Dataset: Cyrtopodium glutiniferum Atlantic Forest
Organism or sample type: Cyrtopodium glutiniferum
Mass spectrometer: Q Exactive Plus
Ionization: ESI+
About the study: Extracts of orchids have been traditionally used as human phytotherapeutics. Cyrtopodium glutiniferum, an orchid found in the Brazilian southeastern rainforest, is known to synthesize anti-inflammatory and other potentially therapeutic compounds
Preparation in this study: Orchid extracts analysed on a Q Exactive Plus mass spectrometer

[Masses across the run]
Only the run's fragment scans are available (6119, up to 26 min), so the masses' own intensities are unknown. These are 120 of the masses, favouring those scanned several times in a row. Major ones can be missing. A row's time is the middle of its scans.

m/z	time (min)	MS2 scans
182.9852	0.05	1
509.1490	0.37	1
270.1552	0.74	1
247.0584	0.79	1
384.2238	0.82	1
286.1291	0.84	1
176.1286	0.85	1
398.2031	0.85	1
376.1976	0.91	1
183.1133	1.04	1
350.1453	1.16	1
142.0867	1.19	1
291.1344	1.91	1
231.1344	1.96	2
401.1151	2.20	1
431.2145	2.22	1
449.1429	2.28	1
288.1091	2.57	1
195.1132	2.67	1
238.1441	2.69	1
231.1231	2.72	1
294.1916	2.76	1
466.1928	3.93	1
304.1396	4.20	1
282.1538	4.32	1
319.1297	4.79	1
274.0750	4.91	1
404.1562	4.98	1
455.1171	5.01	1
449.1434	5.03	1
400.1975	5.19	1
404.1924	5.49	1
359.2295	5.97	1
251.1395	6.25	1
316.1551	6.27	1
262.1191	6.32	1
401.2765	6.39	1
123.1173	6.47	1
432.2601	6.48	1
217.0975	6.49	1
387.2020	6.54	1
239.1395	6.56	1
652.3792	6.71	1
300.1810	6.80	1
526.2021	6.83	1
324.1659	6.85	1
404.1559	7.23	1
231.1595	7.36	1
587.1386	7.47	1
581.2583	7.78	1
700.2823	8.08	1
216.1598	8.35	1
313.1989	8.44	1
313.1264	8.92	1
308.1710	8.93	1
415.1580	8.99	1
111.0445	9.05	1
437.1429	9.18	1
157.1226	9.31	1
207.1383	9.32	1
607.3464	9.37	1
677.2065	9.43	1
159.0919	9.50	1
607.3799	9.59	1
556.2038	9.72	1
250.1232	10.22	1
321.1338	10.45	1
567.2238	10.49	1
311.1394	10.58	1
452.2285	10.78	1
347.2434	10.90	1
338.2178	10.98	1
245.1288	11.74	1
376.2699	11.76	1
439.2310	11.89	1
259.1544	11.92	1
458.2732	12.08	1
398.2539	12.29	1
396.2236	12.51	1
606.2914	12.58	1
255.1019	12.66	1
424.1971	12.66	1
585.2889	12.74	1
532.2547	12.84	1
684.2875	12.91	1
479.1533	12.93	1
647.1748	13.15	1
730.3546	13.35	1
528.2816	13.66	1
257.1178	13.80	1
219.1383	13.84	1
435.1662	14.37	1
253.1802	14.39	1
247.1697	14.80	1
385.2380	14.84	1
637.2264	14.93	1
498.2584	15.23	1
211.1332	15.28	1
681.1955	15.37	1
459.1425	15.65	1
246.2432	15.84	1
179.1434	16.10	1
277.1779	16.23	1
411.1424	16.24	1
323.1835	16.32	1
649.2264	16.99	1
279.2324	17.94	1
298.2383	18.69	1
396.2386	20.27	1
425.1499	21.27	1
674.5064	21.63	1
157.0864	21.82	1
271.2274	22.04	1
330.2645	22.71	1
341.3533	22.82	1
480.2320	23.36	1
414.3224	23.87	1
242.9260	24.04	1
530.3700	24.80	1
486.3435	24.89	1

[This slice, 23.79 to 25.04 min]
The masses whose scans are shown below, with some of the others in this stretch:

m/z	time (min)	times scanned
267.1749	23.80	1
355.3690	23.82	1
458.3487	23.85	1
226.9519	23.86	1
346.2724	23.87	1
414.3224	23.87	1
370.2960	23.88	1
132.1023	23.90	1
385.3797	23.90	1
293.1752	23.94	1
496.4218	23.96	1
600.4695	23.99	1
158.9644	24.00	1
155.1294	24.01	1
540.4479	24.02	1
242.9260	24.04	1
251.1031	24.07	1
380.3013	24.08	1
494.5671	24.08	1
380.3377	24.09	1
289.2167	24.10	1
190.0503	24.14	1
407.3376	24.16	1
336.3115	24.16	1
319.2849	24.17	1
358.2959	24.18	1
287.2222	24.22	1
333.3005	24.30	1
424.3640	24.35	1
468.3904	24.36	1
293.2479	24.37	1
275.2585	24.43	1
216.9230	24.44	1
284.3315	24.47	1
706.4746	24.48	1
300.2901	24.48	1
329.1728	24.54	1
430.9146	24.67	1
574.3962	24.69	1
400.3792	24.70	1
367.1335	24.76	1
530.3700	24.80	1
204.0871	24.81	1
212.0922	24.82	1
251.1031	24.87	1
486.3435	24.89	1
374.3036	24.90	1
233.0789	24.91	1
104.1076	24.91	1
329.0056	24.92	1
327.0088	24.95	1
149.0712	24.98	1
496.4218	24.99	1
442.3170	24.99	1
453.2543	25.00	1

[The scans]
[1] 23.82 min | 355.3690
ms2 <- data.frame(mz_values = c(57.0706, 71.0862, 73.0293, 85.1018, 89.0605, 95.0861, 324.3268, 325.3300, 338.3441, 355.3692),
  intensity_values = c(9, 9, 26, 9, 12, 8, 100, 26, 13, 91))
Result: C22H47N2O+; most likely C22H46N2O as [M+H]+. No structure assigned.

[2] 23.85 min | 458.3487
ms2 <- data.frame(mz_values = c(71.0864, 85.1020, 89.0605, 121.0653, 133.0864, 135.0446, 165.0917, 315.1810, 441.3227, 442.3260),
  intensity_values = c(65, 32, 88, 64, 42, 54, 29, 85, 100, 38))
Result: Tentatively CCCCCCC(C)(C)c1ccc(OCCOCCOCCOCCOCCO)cc1 or a related isomer (C25H44O6, [M+NH4]+). Likely class: Benzene and substituted derivatives.
Annotated peaks: 441.3227 C25H45O6+ (loss of NH3); 315.1810 C16H27O6+; 165.0917 C10H13O2+; 135.0446 C8H7O2+; 121.0653 C8H9O+; 85.1020 C6H13+; 71.0864 C5H11+
Candidates for C25H44O6 [M+NH4]+, with the chance of each: CCCCCCC(C)(C)c1ccc(OCCOCCOCCOCCOCCO)cc1 0.40; CCCCCCCCCc1ccc(OCCOCCOCCOCCOCCO)cc1 0.12; CCC(C)CCC(CC)c1ccc(OCCOCCOCCOCCOCCO)cc1 0.03; none of these 0.45

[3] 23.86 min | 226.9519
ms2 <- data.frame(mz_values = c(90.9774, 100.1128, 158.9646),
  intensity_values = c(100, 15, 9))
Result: Reads as salt cluster ion.

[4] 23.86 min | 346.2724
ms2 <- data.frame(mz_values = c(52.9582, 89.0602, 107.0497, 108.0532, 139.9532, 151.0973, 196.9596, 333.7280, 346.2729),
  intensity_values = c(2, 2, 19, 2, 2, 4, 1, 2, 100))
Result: Probably NAE 18:2, C20H37NO2, as [M+Na]+. This ion alone may not settle the call.
Annotated peaks: 346.2729 precursor; 107.0497 C7H7O+

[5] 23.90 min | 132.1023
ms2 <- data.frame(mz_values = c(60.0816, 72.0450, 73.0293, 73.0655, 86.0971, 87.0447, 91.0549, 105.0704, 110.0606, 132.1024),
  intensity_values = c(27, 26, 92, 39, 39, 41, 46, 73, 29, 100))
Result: C6H14NO2+; most likely C6H13NO2 as [M+H]+. No structure assigned.
Annotated peaks: 132.1024 precursor; 87.0447 C4H7O2+ (loss of C2H7N); 86.0971 C5H12N+ (loss of CH2O2); 73.0655 C4H9O+ (loss of C2H5NO); 73.0293 C3H5O2+ (loss of C3H9N); 72.0450 C3H6NO+ (loss of C3H8O); 60.0816 C3H10N+ (loss of C3H4O2)

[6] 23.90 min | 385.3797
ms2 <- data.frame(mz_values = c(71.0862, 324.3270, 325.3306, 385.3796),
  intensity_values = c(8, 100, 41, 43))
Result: Tentatively N,N-dimethyl-3-(octadecanoylamino)propan-1-amine oxide, CCCCCCCCCCCCCCCCCC(=O)NCCC[N+](C)(C)[O-] or a related isomer (C23H48N2O2, [M+H]+). Likely class: Fatty Acyls.
Annotated peaks: 385.3796 precursor; 324.3270 C21H42NO+ (loss of C2H7NO); 71.0862 C5H11+

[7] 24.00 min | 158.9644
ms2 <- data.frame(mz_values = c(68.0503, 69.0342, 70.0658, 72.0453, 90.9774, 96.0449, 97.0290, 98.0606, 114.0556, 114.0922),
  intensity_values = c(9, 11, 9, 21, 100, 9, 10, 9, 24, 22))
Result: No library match. No formula scored well.

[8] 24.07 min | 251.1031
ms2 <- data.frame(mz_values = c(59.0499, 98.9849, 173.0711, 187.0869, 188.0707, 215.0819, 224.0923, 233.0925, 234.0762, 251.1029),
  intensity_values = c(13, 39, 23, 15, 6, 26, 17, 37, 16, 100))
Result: Ion formula C12H15N2O4+; adduct and structure open.
Annotated peaks: 251.1029 precursor; 233.0925 C12H13N2O3+ (loss of H2O); 224.0923 C11H14NO4+ (loss of HCN); 215.0819 C12H11N2O2+ (loss of 2 H2O); 188.0707 C11H10NO2+ (loss of CH5NO2); 187.0869 C11H11N2O+ (loss of CH2O2 + H2O); 173.0711 C10H9N2O+ (loss of C2H6O3); 59.0499 C3H7O+

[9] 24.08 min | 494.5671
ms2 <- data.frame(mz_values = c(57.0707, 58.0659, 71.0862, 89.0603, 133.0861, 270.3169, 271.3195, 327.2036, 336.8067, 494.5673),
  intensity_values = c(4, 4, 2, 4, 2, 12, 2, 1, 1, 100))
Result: Tentatively Dihexadecyldimethylammonium, CCCCCCCCCCCCCCCC[N+](C)(C)CCCCCCCCCCCCCCCC or a related isomer (C34H72N, [M]+). Likely class: Organonitrogen compounds. A better scan would help confirm this.
Annotated peaks: 494.5673 precursor; 270.3169 C18H40N+; 71.0862 C5H11+; 58.0659 C3H8N+; 57.0707 C4H9+
Candidates for C34H72N [M]+, with the chance of each: Dihexadecyldimethylammonium, CCCCCCCCCCCCCCCC[N+](C)(C)CCCCCCCCCCCCCCCC 0.26; none of these 0.74

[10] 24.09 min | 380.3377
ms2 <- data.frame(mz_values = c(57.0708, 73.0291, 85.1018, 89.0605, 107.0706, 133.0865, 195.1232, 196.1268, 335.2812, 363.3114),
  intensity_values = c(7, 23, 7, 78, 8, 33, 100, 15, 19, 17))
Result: Tentatively 3,6,9,12-Tetraoxatetracosan-1-ol, CCCCCCCCCCCCOCCOCCOCCOCCO or a related isomer (C20H42O5, [M+NH4]+). Likely class: Organooxygen compounds.
Annotated peaks: 363.3114 C20H43O5+ (loss of NH3); 335.2812 C18H39O5+ (loss of C2H7N); 195.1232 C8H19O5+; 107.0706 C4H11O3+; 85.1018 C6H13+; 73.0291 C3H5O2+; 57.0708 C4H9+

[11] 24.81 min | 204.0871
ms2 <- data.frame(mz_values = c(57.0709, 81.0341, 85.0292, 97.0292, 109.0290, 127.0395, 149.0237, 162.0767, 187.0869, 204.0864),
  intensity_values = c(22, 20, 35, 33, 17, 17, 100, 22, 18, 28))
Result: Ion formula C8H14NO5+; adduct and structure open.
Annotated peaks: 204.0864 precursor; 162.0767 C6H12NO4+ (loss of C2H2O); 127.0395 C6H7O3+ (loss of C2H7NO2); 109.0290 C6H5O2+; 97.0292 C5H5O2+; 85.0292 C4H5O2+; 81.0341 C5H5O+; 57.0709 C4H9+

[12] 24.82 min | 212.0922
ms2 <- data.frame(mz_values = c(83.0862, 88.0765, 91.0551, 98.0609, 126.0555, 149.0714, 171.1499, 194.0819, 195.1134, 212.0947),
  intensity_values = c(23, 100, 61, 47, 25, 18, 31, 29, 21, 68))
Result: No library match. Tentative formulas, best first: C10H14NO4+ 0.94. If right, neutral C10H13NO4, [M+H]+. Assuming C10H14NO4+: assigned ions: 194.0819 C10H12NO3+, 126.0555 C6H8NO2+, 98.0609 C5H8NO+, 91.0551 C7H7+, 88.0765 C4H10NO+, 83.0862 C6H11+. Neutral losses: H2O to 194.0819.

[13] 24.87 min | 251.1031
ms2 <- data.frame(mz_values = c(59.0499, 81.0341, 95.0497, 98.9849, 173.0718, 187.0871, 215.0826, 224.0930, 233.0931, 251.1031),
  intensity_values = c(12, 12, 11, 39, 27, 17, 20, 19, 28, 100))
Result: Ion formula C12H15N2O4+; adduct and structure open.
Annotated peaks: 251.1031 precursor; 233.0931 C12H13N2O3+ (loss of H2O); 224.0930 C11H14NO4+ (loss of HCN); 215.0826 C12H11N2O2+ (loss of 2 H2O); 187.0871 C11H11N2O+ (loss of CH2O2 + H2O); 173.0718 C10H9N2O+ (loss of C2H6O3); 95.0497 C6H7O+; 81.0341 C5H5O+; 59.0499 C3H7O+

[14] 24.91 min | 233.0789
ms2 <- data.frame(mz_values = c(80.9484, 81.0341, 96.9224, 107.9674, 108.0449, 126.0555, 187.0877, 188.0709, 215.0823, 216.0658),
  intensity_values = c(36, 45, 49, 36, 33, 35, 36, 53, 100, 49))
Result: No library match. No formula scored well. Fragments with one fitting formula: 126.0555 C6H8NO2+, 108.0449 C6H6NO+, 81.0341 C5H5O+.

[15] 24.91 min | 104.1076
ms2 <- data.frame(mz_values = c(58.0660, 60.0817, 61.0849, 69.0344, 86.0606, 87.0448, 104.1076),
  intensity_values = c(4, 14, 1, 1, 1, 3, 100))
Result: [M]+ of C5H14NO; best candidate, uncertain: Choline, C[N+](C)(C)CCO.
Annotated peaks: 104.1076 precursor; 60.0817 C3H10N+ (loss of C2H4O); 58.0660 C3H8N+ (loss of C2H6O)
Candidates for C5H14NO [M]+, with the chance of each: Choline, C[N+](C)(C)CCO 0.62; none of these 0.38

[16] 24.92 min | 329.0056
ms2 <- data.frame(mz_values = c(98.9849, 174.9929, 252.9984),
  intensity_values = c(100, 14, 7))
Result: Ion formula C9H19Cl3O4P+; adduct and structure open. The selected precursor is its M+2 isotope peak.

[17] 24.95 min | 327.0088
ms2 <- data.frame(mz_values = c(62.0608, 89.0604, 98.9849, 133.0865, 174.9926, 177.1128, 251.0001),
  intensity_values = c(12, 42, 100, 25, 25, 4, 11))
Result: Ion formula C9H19Cl3O4P+; adduct and structure open.

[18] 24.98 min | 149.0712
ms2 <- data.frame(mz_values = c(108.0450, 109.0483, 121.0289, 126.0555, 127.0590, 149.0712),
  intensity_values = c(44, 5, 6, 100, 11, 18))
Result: Tentative composition C8H9N2O+. Some main peaks are unassigned, so the spectrum may be mixed.

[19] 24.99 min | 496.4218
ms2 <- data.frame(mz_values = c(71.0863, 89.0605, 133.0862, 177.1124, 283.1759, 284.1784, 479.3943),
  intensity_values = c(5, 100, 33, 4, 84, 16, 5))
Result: C26H58NO7+; most likely C26H54O7 as [M+NH4]+. No structure assigned. Likely class: Organooxygen compounds.
Annotated peaks: 283.1759 C12H27O7+; 71.0863 C5H11+

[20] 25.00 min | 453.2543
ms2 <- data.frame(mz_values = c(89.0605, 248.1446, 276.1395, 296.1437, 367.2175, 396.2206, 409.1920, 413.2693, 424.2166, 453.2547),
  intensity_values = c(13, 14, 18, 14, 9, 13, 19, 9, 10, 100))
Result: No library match. No formula scored well. Fragments with one fitting formula: 89.0605 C4H9O2+. Commonly read as 89.0605 (polyethylene glycol unit), though other structures fit.

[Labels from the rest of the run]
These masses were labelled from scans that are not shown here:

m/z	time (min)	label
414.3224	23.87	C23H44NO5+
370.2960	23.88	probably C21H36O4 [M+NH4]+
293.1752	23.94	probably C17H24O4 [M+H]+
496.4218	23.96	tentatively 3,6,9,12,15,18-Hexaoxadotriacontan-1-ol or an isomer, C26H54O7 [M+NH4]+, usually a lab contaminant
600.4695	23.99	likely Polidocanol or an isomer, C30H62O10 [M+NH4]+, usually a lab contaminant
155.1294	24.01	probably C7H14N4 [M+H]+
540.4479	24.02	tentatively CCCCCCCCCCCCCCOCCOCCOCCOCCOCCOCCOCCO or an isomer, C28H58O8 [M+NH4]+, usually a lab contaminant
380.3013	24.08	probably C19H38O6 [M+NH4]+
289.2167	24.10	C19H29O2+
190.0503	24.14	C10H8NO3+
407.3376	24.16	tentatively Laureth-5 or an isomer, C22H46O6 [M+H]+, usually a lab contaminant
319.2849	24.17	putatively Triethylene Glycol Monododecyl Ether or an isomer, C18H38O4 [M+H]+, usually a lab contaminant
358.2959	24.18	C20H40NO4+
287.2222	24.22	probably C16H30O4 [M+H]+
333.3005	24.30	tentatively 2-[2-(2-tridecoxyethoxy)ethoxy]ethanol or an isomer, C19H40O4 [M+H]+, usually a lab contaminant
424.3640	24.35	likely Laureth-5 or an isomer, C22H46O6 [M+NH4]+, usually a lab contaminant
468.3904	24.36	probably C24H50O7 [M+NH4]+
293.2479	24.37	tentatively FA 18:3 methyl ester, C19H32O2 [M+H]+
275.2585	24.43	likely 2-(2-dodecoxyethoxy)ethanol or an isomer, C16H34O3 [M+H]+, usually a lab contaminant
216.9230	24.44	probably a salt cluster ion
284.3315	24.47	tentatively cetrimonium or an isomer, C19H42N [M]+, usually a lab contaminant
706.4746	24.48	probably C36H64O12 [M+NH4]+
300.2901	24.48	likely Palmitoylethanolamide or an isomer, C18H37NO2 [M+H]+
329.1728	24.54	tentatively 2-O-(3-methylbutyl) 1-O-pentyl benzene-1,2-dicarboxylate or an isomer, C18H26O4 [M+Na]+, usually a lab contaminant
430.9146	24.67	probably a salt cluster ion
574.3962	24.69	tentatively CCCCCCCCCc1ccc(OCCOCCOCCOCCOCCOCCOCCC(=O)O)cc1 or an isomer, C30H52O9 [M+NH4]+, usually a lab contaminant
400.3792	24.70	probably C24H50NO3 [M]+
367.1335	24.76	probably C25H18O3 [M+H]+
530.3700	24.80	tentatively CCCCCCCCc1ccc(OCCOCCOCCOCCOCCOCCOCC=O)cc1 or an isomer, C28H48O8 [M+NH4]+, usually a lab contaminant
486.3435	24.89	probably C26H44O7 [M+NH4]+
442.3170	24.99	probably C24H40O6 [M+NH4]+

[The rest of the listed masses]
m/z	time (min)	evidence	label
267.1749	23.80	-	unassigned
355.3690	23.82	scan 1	probably C22H46N2O [M+H]+
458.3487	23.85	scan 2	tentatively CCCCCCC(C)(C)c1ccc(OCCOCCOCCOCCOCCO)cc1 or an isomer, C25H44O6 [M+NH4]+, usually a lab contaminant
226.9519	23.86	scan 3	probably a salt cluster ion
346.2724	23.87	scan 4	likely NAE 18:2, C20H37NO2 [M+Na]+
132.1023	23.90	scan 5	probably C6H13NO2 [M+H]+
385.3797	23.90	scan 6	tentatively N,N-dimethyl-3-(octadecanoylamino)propan-1-amine oxide or an isomer, C23H48N2O2 [M+H]+, usually a lab contaminant
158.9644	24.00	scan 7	unassigned
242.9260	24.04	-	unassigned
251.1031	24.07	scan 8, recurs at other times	C12H15N2O4+ (perhaps background, or a peak's tail)
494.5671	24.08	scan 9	tentatively Dihexadecyldimethylammonium or an isomer, C34H72N [M]+, usually a lab contaminant
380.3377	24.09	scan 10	tentatively 3,6,9,12-Tetraoxatetracosan-1-ol or an isomer, C20H42O5 [M+NH4]+, usually a lab contaminant
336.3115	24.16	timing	probably [M+NH4]+ of the molecule that gives 319.2849 (putatively Triethylene Glycol Monododecyl Ether or an isomer), usually a lab contaminant
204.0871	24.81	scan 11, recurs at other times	C8H14NO5+ (perhaps background, or a peak's tail)
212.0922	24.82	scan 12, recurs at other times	unassigned (perhaps background, or a peak's tail)
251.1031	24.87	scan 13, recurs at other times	C12H15N2O4+ (perhaps background, or a peak's tail)
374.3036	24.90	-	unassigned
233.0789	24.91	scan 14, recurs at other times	unassigned (perhaps background, or a peak's tail)
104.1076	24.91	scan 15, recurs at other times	tentatively Choline, C5H14NO [M]+ (perhaps background, or a peak's tail)
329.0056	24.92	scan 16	perhaps an isotope peak of C9H19Cl3O4P+
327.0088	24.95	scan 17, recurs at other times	probably C9H19Cl3O4P+ (perhaps background, or a peak's tail)
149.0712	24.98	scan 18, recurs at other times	tentatively C8H9N2O+ (the spectrum may be mixed) (perhaps background, or a peak's tail)
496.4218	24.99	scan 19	probably C26H54O7 [M+NH4]+
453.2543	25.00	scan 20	unassigned

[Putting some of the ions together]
- At 24.17 min, 2 masses probably come from one molecule, putatively Triethylene Glycol Monododecyl Ether or an isomer (C18H38O4), usually a lab contaminant: 319.2849 [M+H]+ and 336.3115 [M+NH4]+.